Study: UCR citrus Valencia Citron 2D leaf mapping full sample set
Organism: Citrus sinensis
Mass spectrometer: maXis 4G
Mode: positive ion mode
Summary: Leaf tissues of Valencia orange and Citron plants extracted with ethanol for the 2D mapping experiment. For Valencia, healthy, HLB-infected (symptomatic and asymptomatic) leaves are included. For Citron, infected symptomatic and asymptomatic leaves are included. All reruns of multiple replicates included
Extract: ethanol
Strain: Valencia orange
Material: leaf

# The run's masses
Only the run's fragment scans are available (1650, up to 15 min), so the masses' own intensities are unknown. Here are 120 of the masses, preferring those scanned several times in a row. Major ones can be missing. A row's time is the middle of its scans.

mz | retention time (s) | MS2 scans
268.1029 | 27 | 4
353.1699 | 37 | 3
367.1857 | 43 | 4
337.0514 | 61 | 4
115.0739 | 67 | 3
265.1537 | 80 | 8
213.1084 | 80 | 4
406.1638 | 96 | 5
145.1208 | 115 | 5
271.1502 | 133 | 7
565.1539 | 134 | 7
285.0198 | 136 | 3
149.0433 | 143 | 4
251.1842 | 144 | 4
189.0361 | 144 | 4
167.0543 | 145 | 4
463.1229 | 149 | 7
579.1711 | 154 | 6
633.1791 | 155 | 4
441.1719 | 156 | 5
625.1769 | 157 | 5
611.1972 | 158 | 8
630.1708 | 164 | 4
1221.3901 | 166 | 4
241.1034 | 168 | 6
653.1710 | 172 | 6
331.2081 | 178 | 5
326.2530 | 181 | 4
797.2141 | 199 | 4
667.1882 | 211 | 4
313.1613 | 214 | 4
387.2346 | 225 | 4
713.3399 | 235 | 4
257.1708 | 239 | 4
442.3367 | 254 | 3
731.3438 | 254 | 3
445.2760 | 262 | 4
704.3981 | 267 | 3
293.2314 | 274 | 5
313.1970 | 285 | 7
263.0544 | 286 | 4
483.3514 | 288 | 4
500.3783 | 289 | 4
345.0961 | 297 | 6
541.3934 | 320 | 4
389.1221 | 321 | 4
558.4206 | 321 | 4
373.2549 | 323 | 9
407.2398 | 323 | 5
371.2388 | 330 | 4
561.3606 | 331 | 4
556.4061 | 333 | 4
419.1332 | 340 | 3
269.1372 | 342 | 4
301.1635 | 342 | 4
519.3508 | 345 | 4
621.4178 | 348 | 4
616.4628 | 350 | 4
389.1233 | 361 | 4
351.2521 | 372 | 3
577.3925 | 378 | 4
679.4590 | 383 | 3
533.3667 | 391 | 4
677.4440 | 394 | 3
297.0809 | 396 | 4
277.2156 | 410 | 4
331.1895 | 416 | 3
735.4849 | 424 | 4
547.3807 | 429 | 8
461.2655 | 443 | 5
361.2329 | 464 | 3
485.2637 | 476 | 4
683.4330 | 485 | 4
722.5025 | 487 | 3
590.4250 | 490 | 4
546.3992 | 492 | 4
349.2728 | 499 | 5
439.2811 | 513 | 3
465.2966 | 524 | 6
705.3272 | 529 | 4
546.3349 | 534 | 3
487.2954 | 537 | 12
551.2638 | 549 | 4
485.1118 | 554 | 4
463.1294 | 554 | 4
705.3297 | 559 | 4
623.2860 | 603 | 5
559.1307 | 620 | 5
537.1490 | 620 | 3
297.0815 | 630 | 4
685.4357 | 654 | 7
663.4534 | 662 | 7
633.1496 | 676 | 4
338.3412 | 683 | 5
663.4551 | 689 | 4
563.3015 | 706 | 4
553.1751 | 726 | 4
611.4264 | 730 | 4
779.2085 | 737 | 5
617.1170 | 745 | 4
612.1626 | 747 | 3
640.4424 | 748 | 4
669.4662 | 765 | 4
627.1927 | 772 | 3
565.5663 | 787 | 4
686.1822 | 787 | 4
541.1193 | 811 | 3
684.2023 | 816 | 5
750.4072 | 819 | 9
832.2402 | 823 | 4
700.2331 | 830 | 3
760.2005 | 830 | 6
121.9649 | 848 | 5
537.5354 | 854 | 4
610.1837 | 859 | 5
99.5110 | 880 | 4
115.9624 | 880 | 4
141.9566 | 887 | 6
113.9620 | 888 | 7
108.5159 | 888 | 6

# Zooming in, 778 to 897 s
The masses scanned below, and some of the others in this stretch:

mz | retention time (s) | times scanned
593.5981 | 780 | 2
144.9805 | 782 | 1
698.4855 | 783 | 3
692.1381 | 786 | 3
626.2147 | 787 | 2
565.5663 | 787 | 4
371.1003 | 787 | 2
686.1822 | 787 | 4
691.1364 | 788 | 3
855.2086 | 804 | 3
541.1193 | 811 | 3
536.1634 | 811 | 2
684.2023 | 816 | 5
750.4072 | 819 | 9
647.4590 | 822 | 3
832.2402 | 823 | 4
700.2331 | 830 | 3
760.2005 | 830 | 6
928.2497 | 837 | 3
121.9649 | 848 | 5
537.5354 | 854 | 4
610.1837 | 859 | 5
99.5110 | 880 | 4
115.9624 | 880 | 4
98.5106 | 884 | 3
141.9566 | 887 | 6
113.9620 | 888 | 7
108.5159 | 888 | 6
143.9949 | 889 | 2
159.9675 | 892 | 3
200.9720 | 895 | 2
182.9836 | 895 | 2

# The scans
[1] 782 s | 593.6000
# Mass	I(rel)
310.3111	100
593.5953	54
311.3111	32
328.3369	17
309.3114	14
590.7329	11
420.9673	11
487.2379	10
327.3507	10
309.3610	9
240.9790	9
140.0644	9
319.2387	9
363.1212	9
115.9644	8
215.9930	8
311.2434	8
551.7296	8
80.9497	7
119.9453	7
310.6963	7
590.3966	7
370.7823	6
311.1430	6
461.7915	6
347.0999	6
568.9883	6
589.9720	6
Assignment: [M+H]+ of C38H76N2O2; a weak lead is CCCCCCCCCCCCCCCCCC(=O)NCCNC(=O)CCCCCCCCCCCCCCCCC or something close to it. A better scan would help confirm this.
Peak assignments:
- 593.5953 = C38H77N2O2+ (precursor)
- 310.3111 = C20H40NO+

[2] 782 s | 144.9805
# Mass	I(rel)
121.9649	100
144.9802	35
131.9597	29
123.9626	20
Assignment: Reads as inorganic or metal-containing ion.

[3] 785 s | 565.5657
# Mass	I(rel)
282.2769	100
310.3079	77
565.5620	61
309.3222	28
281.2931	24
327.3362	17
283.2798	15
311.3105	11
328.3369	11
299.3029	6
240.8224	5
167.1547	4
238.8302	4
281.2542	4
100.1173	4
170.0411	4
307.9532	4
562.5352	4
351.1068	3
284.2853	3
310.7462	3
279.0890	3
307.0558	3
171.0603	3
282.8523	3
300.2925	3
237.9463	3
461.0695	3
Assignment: The ion is C36H73N2O2+. A better scan would help confirm this.

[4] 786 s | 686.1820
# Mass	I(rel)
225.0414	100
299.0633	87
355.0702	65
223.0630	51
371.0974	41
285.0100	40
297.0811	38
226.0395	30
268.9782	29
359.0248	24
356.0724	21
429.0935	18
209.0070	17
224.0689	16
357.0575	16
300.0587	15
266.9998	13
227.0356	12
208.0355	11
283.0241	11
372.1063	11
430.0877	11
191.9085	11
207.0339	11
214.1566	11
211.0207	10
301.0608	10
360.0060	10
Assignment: Reads as siloxane background ion.

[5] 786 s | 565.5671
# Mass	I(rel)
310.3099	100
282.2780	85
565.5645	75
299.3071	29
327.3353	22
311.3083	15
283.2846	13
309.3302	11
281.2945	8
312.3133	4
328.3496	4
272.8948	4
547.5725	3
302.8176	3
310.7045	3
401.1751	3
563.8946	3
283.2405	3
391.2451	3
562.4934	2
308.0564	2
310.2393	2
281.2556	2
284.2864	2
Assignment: Likely N-[2-(hexadecanoylamino)ethyl]octadecanamide, CCCCCCCCCCCCCCCCCC(=O)NCCNC(=O)CCCCCCCCCCCCCCC or a close isomer (C36H72N2O2, [M+H]+). A better scan would help confirm this.
Peak assignments:
- 565.5645 = C36H73N2O2+ (precursor)
- 327.3353 = C20H43N2O+
- 310.3099 = C20H40NO+
- 282.2780 = C18H36NO+
- 281.2945 = C18H37N2+

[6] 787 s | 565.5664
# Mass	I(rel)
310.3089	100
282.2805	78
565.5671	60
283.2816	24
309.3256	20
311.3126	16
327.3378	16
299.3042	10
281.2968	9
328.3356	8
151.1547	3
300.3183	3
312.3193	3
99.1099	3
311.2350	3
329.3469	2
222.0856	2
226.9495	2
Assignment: The ion is C36H73N2O2+. A better scan would help confirm this.

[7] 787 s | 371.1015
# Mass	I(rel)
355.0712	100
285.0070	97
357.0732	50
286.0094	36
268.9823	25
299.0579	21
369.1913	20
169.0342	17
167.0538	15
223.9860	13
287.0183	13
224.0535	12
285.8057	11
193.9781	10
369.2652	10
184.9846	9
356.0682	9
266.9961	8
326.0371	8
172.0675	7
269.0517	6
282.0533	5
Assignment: Reads as siloxane background ion.

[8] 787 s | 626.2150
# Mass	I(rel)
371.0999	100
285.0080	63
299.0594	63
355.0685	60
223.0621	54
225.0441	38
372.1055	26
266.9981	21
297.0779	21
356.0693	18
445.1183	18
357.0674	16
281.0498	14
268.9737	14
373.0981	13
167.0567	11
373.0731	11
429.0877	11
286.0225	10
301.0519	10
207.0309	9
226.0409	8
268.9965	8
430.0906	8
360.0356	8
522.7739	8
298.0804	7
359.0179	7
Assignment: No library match. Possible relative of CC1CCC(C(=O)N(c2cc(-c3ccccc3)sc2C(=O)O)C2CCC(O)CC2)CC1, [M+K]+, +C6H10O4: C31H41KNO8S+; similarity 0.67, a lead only. No formula scored well.

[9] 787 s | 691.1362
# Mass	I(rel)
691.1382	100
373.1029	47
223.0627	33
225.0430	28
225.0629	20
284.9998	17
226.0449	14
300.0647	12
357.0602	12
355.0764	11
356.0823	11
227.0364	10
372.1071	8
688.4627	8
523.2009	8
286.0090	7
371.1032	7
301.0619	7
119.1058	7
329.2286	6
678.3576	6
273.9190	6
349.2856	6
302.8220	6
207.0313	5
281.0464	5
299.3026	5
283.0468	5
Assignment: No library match. No formula scored well. Fragments with one fitting formula: 119.1058 C6H15O2+.

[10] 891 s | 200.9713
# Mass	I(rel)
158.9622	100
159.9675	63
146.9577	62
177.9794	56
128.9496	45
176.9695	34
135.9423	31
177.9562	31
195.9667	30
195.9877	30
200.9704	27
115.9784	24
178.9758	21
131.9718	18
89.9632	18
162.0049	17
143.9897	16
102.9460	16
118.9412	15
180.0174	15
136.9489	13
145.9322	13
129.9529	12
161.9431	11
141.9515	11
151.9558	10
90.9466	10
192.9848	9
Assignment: Tentative composition C9H3ClNaO2+. A better scan would help confirm this. Much of the strong signal is not assigned to this ion.

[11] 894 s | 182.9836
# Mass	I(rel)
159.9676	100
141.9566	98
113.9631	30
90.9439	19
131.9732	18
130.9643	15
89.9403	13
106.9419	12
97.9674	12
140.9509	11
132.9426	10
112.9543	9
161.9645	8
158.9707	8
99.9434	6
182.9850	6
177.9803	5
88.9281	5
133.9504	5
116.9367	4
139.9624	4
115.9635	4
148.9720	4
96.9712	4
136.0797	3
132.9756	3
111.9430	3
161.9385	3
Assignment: Reads as inorganic or metal-containing ion.

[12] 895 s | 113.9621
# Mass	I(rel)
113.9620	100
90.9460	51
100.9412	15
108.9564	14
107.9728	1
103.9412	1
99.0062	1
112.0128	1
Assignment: Reads as inorganic or metal-containing ion. A better scan would help confirm this.

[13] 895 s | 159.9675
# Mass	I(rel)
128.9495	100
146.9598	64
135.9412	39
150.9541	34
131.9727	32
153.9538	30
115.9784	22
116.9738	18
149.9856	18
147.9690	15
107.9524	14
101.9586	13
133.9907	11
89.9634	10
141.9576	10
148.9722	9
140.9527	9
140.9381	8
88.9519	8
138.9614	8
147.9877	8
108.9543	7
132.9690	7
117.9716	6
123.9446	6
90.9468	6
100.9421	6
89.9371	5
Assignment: Reads as inorganic or metal-containing ion.

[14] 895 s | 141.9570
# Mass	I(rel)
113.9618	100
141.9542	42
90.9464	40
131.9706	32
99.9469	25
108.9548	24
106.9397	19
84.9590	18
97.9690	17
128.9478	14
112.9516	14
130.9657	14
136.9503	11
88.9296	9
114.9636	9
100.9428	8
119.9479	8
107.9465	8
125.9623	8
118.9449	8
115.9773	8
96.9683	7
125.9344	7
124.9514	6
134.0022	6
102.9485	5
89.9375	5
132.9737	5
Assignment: Reads as inorganic or metal-containing ion.

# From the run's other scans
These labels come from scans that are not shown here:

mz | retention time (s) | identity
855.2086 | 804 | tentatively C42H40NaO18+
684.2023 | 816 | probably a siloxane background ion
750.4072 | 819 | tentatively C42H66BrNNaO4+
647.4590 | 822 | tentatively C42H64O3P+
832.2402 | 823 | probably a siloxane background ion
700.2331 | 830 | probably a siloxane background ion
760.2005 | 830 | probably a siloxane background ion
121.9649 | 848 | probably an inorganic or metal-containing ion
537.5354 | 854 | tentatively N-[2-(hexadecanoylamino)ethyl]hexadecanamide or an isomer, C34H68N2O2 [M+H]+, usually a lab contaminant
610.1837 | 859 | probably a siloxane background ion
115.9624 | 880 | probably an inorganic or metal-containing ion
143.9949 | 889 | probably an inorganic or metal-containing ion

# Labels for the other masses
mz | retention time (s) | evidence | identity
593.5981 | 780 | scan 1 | tentatively CCCCCCCCCCCCCCCCCC(=O)NCCNC(=O)CCCCCCCCCCCCCCCCC or an isomer, C38H76N2O2 [M+H]+, usually a lab contaminant
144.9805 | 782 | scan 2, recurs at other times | probably an inorganic or metal-containing ion (perhaps background, or a peak's tail)
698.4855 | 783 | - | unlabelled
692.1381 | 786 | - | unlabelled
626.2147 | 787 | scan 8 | unlabelled
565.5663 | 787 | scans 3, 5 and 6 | likely N-[2-(hexadecanoylamino)ethyl]octadecanamide or an isomer, C36H72N2O2 [M+H]+, usually a lab contaminant
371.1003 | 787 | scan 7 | probably a siloxane background ion
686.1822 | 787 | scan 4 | probably a siloxane background ion
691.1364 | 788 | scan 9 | unlabelled
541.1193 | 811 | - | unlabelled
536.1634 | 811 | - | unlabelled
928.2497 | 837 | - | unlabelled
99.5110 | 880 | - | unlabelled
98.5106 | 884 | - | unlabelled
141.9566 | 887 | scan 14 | probably an inorganic or metal-containing ion
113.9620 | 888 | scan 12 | probably an inorganic or metal-containing ion
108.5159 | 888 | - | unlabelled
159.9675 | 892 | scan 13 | probably an inorganic or metal-containing ion
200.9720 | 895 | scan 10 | tentatively C9H3ClNaO2+ (the spectrum may be mixed)
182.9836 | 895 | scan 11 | probably an inorganic or metal-containing ion